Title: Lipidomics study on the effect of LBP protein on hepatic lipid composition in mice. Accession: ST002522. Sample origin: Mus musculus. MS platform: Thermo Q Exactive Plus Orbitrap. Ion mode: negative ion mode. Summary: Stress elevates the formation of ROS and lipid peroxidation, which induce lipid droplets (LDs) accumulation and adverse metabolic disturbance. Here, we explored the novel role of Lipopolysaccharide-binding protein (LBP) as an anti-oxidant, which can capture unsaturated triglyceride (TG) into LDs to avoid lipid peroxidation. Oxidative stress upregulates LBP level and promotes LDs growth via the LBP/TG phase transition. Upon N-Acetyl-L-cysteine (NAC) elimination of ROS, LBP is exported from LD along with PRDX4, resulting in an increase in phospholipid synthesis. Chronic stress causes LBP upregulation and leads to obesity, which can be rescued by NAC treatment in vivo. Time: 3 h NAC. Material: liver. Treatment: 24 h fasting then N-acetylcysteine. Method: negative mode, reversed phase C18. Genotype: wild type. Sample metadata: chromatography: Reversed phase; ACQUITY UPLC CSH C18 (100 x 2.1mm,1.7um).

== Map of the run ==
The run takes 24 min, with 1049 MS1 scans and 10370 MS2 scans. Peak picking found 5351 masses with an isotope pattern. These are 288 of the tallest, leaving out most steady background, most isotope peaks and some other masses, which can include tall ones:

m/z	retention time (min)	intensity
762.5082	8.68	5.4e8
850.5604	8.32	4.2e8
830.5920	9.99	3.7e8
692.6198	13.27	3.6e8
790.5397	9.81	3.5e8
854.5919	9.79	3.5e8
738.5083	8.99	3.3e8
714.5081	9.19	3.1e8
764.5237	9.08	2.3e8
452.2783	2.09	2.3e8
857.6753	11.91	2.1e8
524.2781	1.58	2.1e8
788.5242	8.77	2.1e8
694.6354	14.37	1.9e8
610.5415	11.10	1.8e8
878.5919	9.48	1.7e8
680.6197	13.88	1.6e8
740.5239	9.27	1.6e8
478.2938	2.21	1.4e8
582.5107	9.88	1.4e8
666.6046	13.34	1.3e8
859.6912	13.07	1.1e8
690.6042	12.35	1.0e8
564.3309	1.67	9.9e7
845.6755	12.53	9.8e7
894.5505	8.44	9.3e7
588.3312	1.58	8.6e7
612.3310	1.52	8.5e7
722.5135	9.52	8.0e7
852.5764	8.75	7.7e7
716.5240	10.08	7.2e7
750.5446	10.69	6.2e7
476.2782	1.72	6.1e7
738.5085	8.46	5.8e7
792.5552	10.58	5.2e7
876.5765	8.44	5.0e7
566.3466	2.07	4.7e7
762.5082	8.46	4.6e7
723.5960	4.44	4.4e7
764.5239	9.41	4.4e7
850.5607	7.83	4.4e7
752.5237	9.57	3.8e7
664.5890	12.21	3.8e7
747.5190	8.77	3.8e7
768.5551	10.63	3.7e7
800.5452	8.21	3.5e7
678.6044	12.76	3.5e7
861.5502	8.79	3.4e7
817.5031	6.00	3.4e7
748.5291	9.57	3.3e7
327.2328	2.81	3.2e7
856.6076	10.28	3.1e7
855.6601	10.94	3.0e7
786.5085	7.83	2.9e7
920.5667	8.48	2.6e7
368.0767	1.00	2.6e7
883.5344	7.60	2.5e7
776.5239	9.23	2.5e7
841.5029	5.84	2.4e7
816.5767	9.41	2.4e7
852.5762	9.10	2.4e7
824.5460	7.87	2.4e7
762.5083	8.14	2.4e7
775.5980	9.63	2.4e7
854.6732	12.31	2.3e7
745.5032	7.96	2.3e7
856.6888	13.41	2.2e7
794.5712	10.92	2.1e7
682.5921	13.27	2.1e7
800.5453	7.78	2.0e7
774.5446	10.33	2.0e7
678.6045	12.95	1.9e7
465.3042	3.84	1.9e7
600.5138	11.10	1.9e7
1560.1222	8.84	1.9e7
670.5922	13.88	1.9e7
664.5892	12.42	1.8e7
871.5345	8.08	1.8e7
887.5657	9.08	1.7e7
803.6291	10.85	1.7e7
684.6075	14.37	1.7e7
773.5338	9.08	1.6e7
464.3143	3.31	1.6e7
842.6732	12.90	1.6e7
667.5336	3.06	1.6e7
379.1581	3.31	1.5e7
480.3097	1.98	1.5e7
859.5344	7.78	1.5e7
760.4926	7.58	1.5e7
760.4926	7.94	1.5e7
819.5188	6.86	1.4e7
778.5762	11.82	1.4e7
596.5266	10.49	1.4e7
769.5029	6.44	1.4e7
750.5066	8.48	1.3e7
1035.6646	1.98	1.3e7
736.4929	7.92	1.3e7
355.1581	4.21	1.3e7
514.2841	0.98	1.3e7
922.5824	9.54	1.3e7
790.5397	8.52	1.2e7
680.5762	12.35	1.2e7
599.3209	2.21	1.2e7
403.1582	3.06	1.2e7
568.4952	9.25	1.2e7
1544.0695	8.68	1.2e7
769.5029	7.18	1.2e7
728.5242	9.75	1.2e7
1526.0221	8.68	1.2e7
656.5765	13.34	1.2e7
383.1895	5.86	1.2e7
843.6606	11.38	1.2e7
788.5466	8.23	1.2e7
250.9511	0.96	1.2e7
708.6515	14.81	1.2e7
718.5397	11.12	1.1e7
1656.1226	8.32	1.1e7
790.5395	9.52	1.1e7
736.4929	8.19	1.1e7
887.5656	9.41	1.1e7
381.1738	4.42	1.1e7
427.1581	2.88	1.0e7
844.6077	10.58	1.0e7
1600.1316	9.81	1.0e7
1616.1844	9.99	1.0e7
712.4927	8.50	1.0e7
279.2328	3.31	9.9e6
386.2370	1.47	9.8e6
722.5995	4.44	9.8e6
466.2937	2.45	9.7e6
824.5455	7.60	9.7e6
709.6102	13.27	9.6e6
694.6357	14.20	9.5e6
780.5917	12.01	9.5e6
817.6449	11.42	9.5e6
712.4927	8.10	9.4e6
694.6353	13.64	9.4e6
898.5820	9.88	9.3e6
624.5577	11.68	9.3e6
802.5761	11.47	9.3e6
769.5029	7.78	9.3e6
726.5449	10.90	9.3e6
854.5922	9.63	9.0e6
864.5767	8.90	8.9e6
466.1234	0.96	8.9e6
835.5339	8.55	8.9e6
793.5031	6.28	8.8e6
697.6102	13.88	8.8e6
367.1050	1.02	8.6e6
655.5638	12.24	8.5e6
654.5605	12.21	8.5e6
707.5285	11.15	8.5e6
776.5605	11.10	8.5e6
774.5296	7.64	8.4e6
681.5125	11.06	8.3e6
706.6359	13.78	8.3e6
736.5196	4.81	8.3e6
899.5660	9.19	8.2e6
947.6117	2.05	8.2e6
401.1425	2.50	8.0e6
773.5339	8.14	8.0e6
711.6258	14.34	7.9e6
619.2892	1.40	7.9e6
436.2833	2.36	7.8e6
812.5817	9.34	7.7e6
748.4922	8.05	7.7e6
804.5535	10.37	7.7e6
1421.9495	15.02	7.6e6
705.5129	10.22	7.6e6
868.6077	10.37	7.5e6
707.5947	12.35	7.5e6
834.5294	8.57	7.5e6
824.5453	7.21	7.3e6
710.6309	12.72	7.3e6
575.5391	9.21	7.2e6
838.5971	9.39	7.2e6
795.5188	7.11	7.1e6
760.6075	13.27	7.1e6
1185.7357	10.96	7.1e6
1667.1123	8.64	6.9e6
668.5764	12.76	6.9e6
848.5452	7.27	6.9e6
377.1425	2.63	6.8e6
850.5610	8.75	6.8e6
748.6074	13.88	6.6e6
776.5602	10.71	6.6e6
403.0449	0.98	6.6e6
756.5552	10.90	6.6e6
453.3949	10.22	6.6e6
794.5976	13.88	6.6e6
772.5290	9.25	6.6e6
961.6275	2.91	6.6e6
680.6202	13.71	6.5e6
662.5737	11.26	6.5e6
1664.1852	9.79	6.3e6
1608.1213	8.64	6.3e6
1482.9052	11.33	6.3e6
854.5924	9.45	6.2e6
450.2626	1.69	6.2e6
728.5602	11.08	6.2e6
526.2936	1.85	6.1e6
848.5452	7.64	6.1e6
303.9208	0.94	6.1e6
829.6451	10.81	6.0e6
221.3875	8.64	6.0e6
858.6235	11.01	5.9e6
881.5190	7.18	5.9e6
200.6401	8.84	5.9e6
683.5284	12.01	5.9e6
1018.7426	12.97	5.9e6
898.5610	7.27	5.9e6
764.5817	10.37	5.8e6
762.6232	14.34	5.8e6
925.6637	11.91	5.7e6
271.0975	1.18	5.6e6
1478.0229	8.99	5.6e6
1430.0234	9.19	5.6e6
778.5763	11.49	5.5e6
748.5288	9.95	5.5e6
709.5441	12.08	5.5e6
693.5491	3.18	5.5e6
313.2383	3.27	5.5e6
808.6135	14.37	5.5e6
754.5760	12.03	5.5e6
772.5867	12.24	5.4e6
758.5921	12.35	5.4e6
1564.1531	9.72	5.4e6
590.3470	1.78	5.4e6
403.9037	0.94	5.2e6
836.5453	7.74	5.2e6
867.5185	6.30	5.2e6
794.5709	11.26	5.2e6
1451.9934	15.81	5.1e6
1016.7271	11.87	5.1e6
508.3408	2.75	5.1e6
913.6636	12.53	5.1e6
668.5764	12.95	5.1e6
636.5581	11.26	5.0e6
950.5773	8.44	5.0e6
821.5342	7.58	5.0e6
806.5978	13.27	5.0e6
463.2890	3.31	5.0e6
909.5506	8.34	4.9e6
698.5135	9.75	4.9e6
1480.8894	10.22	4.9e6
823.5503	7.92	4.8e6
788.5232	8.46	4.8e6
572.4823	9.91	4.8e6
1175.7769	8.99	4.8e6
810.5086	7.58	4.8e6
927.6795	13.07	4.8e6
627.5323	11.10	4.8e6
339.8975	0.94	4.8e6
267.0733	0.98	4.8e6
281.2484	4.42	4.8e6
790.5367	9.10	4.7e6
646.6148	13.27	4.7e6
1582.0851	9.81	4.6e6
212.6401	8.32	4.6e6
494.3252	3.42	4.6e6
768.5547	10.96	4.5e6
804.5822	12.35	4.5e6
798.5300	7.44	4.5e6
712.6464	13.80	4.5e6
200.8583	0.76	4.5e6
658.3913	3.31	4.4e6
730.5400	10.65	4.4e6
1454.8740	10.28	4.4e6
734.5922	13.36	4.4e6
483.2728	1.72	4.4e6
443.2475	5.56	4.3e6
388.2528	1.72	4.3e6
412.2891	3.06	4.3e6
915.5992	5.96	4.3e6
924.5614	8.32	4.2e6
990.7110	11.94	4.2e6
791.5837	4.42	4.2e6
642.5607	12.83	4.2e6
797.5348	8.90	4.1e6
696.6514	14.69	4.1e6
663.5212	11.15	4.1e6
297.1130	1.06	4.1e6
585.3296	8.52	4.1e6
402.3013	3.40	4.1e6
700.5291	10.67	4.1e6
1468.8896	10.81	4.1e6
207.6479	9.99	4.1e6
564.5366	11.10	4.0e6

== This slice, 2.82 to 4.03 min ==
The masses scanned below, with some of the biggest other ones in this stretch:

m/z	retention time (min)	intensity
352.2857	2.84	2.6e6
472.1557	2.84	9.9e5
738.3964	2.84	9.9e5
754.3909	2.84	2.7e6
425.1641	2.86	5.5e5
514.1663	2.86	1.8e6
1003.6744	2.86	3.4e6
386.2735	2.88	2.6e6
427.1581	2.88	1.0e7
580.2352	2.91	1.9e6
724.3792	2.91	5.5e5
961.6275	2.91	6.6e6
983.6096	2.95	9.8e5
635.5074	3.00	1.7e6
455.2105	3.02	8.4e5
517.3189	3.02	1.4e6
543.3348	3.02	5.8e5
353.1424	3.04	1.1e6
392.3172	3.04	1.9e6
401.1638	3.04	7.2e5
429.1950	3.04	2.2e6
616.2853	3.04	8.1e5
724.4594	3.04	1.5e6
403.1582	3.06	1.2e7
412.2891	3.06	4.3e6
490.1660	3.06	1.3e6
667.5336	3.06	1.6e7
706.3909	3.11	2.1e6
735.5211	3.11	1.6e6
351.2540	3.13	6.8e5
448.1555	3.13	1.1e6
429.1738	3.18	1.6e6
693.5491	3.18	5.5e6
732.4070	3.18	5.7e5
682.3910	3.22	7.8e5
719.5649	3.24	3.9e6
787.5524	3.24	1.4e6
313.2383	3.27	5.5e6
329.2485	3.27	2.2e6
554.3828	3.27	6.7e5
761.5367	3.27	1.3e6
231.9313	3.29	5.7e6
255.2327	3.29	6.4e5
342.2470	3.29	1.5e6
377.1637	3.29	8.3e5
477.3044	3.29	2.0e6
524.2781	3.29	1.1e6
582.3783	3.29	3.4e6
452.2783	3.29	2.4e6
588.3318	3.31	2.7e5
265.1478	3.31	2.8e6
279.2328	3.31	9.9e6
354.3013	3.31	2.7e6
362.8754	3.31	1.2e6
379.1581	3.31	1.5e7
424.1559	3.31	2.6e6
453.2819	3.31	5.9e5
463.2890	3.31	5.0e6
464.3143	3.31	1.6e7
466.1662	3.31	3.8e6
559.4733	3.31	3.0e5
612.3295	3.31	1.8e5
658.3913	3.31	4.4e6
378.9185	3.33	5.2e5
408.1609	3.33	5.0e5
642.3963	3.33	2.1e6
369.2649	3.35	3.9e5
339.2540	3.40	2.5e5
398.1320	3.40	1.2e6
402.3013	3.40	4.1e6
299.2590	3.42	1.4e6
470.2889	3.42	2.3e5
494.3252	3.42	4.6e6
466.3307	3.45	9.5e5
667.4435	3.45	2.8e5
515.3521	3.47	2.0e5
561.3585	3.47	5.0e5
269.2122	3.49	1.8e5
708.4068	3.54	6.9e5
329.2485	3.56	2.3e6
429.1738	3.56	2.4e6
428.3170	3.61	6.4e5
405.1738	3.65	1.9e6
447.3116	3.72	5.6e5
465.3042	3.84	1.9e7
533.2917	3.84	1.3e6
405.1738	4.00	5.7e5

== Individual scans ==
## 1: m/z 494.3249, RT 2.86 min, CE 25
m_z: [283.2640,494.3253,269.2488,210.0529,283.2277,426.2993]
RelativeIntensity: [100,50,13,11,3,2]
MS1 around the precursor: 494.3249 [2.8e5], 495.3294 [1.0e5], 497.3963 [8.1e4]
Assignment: Ion C24H49NO7P-, likely [M-H]- of C24H50NO7P; structure open. Class: Glycerophospholipids.
Fragment ions: m/z 494.3253 precursor | m/z 283.2640 C18H35O2- | m/z 269.2488 C17H33O2- | m/z 210.0529 C6H13NO5P-
Chance of each structure for C24H50NO7P [M-H]-: CCCCCCCCCCCCCCCCCC(=O)OCC(O)COP(=O)(O)OCCNC (0.50) | CCCCCCCCCCCCCCCCCC(=O)OCC(COP(=O)(O)OCCN)OC (0.06) | something else (0.44)

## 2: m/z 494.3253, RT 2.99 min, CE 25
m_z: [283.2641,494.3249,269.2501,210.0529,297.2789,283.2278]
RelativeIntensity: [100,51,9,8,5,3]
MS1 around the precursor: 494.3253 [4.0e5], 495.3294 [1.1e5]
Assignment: Composition C24H49NO7P-; not identified further. Class: Glycerophospholipids.
Fragment ions: m/z 494.3249 precursor | m/z 297.2789 C19H37O2- | m/z 283.2641 C18H35O2- | m/z 210.0529 C6H13NO5P-

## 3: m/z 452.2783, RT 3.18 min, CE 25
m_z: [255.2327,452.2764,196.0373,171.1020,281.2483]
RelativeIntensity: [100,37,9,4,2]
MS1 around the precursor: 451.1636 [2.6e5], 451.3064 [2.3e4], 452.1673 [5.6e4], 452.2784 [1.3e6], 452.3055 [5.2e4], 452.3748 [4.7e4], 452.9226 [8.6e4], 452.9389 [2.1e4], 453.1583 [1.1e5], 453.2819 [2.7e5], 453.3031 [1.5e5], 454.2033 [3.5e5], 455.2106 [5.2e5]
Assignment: LPE 16:0, C21H44NO7P, [M-H]-; lysophosphatidylethanolamine by its class-specific fragments.
Fragment ions: m/z 452.2764 precursor | m/z 255.2327 C16H31O2- | m/z 196.0373 C5H11NO5P-

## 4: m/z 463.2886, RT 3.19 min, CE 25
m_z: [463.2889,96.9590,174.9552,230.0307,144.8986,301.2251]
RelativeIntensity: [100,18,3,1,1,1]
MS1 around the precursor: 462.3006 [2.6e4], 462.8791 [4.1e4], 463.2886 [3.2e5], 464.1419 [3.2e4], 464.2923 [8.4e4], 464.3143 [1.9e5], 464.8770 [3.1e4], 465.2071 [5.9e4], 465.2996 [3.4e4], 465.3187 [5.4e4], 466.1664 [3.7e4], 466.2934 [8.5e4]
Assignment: Best ion formula, uncertain: C27H43O4S-.

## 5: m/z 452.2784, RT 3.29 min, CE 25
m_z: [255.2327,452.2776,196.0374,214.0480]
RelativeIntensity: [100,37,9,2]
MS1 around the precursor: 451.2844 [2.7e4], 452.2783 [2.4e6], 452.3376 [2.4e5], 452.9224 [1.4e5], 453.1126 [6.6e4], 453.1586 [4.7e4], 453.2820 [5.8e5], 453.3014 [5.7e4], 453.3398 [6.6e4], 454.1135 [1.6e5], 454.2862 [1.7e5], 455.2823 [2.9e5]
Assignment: LPE 16:0, C21H44NO7P, [M-H]-; lysophosphatidylethanolamine by its class-specific fragments. The spectrum gives chain length, not branching or attachment site.
Fragment ions: m/z 452.2776 precursor | m/z 255.2327 C16H31O2- | m/z 196.0374 C5H11NO5P-

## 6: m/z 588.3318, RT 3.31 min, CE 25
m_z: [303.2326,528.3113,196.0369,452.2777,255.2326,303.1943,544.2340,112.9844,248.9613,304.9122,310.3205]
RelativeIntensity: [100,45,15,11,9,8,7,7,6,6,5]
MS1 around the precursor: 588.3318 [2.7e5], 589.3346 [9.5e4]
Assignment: [M+HCOO]- of LPC 20:4, C28H50NO7P (rule-based lipid annotation).
Fragment ions: m/z 452.2777 C21H43NO7P- | m/z 303.2326 C20H31O2- | m/z 255.2326 C16H31O2- | m/z 196.0369 C5H11NO5P-

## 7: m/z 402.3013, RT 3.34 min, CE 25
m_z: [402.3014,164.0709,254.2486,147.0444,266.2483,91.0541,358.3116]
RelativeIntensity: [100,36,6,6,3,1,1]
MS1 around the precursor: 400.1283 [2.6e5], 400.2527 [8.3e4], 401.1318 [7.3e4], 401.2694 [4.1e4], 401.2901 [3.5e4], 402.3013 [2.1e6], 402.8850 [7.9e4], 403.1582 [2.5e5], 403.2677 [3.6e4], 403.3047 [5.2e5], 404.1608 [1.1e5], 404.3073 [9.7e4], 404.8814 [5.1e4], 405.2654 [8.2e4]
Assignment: Phe-C16:0, CCCCCCCCCCCCCCCC(=O)NC(Cc1ccccc1)C(=O)O or a close isomer (C25H41NO3, [M-H]-). Class: Carboxylic acids and derivatives.
Fragment ions: m/z 402.3014 precursor | m/z 266.2483 C17H32NO- | m/z 254.2486 C16H32NO- | m/z 164.0709 C9H10NO2- | m/z 147.0444 C9H7O2-

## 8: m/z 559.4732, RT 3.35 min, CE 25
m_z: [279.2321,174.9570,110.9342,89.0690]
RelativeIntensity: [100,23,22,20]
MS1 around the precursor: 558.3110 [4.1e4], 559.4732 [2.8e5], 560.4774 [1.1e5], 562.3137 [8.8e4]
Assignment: Composition C36H63O4-; not identified further.
Fragment ions: m/z 279.2321 C18H31O2-

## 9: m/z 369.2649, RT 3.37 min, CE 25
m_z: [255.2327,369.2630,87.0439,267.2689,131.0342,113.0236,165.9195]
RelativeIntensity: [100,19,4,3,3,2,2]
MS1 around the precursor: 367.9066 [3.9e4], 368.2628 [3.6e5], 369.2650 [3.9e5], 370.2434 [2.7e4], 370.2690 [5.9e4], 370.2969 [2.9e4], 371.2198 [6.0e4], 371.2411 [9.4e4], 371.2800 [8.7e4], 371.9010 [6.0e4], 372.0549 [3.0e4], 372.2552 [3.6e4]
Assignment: Best ion formula, uncertain: C21H37O5-.
Fragment ions: m/z 369.2630 precursor | m/z 255.2327 C16H31O2-

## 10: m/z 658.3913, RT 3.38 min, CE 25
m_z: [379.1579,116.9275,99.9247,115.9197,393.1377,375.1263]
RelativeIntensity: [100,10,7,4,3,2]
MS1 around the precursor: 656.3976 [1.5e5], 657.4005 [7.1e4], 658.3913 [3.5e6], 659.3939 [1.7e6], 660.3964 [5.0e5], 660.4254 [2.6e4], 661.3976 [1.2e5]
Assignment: Formula candidates: C44H52NO4-, score 0.53. The first would be C44H53NO4 as [M-H]-.

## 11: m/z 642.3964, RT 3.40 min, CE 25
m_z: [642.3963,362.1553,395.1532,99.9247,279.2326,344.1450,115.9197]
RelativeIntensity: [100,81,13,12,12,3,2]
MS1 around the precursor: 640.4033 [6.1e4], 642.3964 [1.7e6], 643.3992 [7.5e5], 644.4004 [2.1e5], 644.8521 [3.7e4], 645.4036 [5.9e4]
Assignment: Formula candidates: C44H52NO3-, score 0.62. The first would be C44H53NO3 as [M-H]-. Assuming C44H52NO3-: assigned product ions: 362.1553 C26H20NO-, 279.2326 C18H31O2-.

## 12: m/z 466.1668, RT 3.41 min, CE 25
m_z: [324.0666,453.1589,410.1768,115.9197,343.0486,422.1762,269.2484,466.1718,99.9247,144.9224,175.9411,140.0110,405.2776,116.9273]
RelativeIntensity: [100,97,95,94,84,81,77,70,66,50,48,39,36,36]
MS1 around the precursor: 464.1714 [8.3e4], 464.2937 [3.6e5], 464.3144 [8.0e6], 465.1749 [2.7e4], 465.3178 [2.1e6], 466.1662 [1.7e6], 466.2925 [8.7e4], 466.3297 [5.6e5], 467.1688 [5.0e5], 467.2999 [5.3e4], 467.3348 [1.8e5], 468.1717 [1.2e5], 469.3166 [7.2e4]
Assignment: Mass differences fit CO2 to 422.1762.

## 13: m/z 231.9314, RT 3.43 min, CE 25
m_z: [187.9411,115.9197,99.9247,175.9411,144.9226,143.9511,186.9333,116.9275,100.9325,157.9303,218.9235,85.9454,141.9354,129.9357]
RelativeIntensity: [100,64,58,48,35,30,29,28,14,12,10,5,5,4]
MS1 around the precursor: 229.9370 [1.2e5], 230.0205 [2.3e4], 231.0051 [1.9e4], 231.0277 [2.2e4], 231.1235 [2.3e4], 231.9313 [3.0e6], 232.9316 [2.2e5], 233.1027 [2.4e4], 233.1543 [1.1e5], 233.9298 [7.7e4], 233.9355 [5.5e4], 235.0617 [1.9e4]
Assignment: Reads as inorganic or metal-containing ion.

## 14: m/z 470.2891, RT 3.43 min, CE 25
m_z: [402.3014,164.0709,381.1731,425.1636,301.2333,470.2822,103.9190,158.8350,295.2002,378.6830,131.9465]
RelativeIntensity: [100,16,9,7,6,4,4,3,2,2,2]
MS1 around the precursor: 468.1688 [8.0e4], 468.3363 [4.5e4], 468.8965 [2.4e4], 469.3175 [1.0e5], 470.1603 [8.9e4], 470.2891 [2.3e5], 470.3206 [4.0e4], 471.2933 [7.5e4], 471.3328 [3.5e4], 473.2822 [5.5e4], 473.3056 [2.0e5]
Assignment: Comes out with scan 7, and the two masses fit one molecule, C25H41NO3, as [M-H]- there and [M-H+HCOONa]- here. Tentatively Phe-C16:0, CCCCCCCCCCCCCCCC(=O)NC(Cc1ccccc1)C(=O)O or a related isomer (C25H41NO3, [M-H+HCOONa]-). Another ion of the same compound would help confirm this.
Fragment ions: m/z 402.3014 C25H40NO3- | m/z 164.0709 C9H10NO2-

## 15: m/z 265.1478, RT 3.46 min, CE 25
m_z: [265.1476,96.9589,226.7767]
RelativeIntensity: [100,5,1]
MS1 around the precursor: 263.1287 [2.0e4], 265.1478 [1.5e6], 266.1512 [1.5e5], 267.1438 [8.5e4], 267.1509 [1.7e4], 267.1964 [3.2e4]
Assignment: Composition C12H25O4S-; not identified further. A better scan would help confirm this.

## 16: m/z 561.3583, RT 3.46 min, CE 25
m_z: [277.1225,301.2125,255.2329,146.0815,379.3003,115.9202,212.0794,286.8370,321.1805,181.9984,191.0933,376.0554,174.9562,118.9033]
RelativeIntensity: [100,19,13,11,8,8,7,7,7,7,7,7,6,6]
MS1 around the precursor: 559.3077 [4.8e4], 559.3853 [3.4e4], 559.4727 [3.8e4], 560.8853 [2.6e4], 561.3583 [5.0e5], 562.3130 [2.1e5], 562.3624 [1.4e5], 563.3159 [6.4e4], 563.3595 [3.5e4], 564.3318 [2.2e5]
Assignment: Best ion formula, uncertain: C28H53N2O7S-. A better scan would help confirm this.
Fragment ions: m/z 301.2125 C15H29N2O4- | m/z 255.2329 C16H31O2- | m/z 191.0933 C8H15O5- | m/z 146.0815 C6H12NO3-

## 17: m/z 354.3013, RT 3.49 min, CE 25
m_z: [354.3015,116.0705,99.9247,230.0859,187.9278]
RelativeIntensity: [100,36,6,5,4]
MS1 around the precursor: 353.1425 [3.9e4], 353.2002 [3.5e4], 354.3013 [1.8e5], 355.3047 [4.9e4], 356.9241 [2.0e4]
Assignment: Composition C21H40NO3-; not identified further. A better scan would help confirm this.

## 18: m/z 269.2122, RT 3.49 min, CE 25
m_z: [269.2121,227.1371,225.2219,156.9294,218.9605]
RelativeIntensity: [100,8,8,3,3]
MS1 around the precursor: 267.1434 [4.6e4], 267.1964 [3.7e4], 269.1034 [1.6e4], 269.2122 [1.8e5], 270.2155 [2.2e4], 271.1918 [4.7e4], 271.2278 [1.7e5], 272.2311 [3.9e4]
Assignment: Best ion formula, uncertain: C16H29O3-. Possibly formed in the source.

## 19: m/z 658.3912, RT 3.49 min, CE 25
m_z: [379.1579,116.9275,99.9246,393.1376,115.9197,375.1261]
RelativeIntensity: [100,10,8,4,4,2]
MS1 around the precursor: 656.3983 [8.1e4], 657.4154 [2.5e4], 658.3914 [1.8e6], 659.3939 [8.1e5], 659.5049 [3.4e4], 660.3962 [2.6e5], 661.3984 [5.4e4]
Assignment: Formula candidates: C44H52NO4-, score 0.71. The first would be C44H53NO4 as [M-H]-.

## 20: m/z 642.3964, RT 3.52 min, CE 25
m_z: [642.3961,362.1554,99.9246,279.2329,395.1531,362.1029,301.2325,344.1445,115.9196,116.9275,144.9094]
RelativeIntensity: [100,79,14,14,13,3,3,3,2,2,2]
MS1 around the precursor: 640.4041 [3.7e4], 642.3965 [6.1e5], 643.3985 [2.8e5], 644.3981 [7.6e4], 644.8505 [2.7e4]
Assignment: Formula candidates: C44H52NO3-, score 0.45.

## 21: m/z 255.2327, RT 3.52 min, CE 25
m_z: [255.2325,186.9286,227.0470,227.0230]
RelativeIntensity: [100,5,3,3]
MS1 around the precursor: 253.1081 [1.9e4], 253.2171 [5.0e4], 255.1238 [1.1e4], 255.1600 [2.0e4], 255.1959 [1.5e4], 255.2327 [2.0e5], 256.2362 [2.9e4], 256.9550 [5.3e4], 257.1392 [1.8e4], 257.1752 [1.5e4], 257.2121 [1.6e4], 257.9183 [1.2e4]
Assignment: Reads as inorganic or metal-containing ion. A better scan would help confirm this.

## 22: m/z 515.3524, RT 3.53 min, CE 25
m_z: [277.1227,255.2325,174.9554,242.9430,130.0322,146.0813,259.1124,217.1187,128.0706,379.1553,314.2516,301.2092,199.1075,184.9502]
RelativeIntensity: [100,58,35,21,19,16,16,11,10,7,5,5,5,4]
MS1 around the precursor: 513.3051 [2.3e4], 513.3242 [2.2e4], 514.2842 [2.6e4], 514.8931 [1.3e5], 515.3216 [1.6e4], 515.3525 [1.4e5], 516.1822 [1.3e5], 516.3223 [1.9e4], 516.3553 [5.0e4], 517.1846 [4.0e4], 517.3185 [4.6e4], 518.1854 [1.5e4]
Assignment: Ion C27H51N2O5S-, likely [M-H]- of C27H52N2O5S; structure open. Another ion of the same compound would help confirm this. The spectrum may be mixed.
Fragment ions: m/z 314.2516 C18H36NOS- | m/z 255.2325 C16H31O2- | m/z 217.1187 C9H17N2O4- | m/z 146.0813 C6H12NO3- | m/z 130.0322 C5H8NOS- | m/z 128.0706 C6H10NO2-

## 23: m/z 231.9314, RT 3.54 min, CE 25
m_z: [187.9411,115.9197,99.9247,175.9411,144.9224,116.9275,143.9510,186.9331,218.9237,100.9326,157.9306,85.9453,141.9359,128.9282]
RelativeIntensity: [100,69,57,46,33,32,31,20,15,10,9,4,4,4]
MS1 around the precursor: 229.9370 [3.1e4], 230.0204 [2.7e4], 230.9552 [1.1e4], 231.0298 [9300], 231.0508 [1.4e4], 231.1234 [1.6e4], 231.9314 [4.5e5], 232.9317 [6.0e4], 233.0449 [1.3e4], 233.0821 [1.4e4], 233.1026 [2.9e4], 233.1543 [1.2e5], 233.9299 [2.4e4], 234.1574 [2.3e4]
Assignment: Reads as inorganic or metal-containing ion.

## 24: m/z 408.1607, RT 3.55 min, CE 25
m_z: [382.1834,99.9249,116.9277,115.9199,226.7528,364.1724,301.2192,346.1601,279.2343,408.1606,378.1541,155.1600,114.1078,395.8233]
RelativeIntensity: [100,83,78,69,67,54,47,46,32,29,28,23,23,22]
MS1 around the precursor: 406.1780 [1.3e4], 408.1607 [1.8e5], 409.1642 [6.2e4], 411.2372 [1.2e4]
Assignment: Reads as iron adduct ion (FeC17H35NO4Cl-).

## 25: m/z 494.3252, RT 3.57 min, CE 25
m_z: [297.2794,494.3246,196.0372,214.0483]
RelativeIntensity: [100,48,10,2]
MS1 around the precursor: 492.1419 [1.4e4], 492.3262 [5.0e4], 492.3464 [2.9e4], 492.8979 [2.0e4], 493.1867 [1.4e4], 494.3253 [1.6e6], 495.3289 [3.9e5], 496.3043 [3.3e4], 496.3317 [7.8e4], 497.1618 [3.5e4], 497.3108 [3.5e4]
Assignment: Likely the lipid LPE 19:0 (C24H50NO7P, [M-H]-).
Fragment ions: m/z 494.3246 precursor | m/z 297.2794 C19H37O2- | m/z 196.0372 C5H11NO5P-

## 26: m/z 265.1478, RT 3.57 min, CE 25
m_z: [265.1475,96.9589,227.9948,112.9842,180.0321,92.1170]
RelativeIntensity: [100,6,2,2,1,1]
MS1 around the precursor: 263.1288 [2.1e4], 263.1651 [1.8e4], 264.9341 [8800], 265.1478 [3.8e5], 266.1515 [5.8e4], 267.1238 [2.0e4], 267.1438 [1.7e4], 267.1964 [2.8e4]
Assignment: Composition C12H25O4S-; not identified further. A better scan would help confirm this.

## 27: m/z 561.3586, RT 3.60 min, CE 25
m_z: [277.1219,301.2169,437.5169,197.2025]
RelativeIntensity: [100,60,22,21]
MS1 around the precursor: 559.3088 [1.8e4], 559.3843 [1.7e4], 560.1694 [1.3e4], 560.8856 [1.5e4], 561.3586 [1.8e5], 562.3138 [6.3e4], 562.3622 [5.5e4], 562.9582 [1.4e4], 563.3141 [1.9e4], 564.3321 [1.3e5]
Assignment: Comes out with scan 22, and the two masses fit one molecule, C27H52N2O5S, as [M-H]- there and [M+HCOO]- here. So this ion is probably C28H53N2O7S-.
Fragment ions: m/z 301.2169 C20H29O2- | m/z 277.1219 C11H21N2O4S- | m/z 197.2025 C12H25N2-

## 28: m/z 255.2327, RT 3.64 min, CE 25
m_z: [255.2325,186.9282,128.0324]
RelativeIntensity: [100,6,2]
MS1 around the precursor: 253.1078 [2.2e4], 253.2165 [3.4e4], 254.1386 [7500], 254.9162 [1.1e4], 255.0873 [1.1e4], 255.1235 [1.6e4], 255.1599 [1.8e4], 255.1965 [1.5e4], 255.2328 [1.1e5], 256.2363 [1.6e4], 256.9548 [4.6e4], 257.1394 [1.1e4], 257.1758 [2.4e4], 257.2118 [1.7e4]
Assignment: Reads as inorganic or metal-containing ion. A better scan would help confirm this.

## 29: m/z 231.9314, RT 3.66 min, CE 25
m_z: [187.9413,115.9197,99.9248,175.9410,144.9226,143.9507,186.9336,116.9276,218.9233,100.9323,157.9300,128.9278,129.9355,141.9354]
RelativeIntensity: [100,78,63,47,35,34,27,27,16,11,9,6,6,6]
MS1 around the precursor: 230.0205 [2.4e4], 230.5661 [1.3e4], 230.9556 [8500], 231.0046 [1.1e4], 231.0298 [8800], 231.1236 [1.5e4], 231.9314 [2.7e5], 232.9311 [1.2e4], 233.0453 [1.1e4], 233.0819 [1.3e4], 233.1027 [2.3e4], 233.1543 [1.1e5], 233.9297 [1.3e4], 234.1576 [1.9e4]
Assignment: Reads as inorganic or metal-containing ion.

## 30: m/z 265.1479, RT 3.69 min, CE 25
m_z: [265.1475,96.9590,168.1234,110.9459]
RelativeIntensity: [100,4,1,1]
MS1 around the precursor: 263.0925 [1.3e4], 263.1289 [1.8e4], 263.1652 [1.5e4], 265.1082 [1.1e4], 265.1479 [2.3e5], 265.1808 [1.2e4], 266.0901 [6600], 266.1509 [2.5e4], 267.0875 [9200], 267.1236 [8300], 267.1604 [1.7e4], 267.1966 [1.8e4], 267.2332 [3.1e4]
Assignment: Best ion formula, uncertain: C12H25O4S-.

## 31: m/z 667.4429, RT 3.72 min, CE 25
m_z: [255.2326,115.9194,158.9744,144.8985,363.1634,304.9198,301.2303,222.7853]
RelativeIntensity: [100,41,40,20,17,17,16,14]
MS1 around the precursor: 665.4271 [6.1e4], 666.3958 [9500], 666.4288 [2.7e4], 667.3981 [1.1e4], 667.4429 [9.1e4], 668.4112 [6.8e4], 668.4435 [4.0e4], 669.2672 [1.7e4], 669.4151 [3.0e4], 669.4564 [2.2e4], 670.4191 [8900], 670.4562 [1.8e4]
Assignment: Best ion formula, uncertain: C37H63O10-.

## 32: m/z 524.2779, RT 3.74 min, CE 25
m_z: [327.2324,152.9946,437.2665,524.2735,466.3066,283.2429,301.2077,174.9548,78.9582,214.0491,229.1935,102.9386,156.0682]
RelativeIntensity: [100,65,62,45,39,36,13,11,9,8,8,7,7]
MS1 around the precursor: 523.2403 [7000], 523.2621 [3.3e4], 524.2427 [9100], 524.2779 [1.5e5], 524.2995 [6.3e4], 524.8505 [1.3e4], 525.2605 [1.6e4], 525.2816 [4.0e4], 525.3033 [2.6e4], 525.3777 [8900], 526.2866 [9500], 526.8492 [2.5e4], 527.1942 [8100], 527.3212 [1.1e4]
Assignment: lysophosphatidylethanolamine; LPE 22:6; C27H44NO7P; [M-H]-.
Fragment ions: m/z 524.2735 precursor | m/z 327.2324 C22H31O2- | m/z 283.2429 C21H31- | m/z 214.0491 C5H13NO6P- | m/z 78.9582 O3P-

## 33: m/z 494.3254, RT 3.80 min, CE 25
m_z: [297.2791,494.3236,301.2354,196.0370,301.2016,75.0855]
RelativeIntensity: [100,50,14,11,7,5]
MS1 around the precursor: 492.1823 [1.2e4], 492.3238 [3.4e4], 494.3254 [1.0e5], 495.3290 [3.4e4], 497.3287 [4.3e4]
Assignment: Fragments are those of a lysophosphatidylethanolamine. Mass fits LPE 19:0, C24H50NO7P, as [M-H]-.
Fragment ions: m/z 494.3236 precursor | m/z 297.2791 C19H37O2- | m/z 196.0370 C5H11NO5P-

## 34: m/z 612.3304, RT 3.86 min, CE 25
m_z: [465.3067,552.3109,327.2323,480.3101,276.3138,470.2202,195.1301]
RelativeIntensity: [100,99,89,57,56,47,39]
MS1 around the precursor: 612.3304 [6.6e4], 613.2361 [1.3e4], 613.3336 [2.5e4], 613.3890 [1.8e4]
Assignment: Lipid: LPC 22:6 (C30H50NO7P, [M+HCOO]-). The chain is known only by its carbons and double bonds.
Fragment ions: m/z 480.3101 C23H47NO7P- | m/z 327.2323 C22H31O2-

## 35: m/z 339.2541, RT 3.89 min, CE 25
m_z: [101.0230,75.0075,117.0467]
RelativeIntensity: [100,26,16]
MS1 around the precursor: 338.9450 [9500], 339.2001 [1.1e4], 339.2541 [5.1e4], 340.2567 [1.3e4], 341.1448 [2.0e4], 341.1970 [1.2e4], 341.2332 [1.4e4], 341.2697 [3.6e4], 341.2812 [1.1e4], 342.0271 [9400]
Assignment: Best ion formula, uncertain: C20H35O4-.

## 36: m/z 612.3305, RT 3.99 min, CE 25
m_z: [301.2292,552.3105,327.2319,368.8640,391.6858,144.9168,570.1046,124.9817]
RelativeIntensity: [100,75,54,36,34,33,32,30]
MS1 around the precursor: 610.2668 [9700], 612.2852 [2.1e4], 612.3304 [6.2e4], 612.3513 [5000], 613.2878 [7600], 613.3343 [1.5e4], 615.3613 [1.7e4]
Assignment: [M+HCOO]- of LPC 22:6, C30H50NO7P (rule-based lipid annotation). The chain is known only by its carbons and double bonds.
Fragment ions: m/z 552.3105 C29H47NO7P- | m/z 327.2319 C22H31O2-

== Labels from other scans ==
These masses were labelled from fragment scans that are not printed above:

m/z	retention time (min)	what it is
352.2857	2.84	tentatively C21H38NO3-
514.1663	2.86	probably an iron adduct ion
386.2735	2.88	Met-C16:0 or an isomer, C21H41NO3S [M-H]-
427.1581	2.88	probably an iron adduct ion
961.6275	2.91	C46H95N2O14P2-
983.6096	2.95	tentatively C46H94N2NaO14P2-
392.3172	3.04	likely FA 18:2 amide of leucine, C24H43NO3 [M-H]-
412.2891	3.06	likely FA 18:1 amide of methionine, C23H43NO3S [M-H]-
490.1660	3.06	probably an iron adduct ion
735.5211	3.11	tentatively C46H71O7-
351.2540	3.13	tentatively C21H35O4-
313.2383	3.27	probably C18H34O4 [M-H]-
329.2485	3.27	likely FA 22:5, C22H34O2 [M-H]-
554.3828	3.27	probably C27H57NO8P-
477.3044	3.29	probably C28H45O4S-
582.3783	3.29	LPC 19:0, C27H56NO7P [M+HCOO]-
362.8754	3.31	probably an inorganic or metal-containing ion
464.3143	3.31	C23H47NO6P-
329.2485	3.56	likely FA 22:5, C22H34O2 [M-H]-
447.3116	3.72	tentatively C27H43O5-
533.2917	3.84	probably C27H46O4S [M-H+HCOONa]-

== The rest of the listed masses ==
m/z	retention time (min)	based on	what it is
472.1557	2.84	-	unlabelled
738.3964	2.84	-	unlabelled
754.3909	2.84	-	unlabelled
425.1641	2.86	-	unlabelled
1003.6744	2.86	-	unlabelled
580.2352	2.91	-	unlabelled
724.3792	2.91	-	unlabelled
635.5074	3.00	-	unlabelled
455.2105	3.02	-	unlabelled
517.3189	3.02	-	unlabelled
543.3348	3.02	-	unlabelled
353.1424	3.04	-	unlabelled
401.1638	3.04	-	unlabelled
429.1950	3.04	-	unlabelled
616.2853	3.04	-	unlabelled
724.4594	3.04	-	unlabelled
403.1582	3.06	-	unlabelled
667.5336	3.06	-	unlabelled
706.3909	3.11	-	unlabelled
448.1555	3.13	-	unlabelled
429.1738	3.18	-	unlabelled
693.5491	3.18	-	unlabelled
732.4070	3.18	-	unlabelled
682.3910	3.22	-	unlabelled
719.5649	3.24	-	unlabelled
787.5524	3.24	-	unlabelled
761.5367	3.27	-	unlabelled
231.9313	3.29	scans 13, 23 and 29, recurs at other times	probably an inorganic or metal-containing ion (perhaps background, or a peak's tail)
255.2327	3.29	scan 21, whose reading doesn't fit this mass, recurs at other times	unlabelled (perhaps background, or a peak's tail)
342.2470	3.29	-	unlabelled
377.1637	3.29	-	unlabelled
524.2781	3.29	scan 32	LPE 22:6, C27H44NO7P [M-H]-
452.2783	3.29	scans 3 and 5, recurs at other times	LPE 16:0, C21H44NO7P [M-H]- (perhaps background, or a peak's tail)
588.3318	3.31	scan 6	LPC 20:4, C28H50NO7P [M+HCOO]-
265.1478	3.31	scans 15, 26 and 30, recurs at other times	probably C12H25O4S- (perhaps background, or a peak's tail)
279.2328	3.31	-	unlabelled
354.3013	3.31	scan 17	probably C21H40NO3-
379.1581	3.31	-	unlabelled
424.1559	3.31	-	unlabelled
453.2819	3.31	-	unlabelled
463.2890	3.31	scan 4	tentatively C27H43O4S-
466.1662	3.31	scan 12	unlabelled
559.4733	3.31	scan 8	C36H63O4-
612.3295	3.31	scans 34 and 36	LPC 22:6, C30H50NO7P [M+HCOO]-
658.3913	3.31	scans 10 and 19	unlabelled
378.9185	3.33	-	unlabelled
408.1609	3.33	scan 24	probably an iron adduct ion
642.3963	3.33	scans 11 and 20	unlabelled
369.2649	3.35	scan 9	tentatively C21H37O5-
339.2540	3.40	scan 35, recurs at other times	tentatively C20H35O4- (perhaps background, or a peak's tail)
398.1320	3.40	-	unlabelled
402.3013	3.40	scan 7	Phe-C16:0 or an isomer, C25H41NO3 [M-H]-
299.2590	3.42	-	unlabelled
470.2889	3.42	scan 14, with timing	probably [M-H+HCOONa]- of the molecule that gives 402.3013 (Phe-C16:0 or an isomer)
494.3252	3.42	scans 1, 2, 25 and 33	likely LPE 19:0, C24H50NO7P [M-H]-
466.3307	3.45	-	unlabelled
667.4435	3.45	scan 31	tentatively C37H63O10-
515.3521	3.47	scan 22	probably C27H52N2O5S [M-H]- (the spectrum may be mixed)
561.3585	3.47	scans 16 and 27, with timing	probably [M+HCOO]- of the molecule that gives 515.3521 (C27H52N2O5S)
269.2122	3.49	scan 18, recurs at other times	tentatively C16H29O3- (perhaps background, or a peak's tail)
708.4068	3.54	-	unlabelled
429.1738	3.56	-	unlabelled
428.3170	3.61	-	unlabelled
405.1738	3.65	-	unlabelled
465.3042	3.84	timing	probably [M-H]- of the molecule that gives 533.2917 (C27H46O4S)
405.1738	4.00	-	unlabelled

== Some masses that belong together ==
- At 3.40 min, 2 masses probably come from one molecule, Phe-C16:0 or an isomer (C25H41NO3): 402.3013 [M-H]- and 470.2889 [M-H+HCOONa]-.
- At 3.47 min, 2 masses probably come from one molecule, C27H52N2O5S: 515.3521 [M-H]- and 561.3585 [M+HCOO]-.
- At 3.84 min, 2 masses probably come from one molecule, C27H46O4S: 533.2917 [M-H+HCOONa]- and 465.3042 [M-H]-.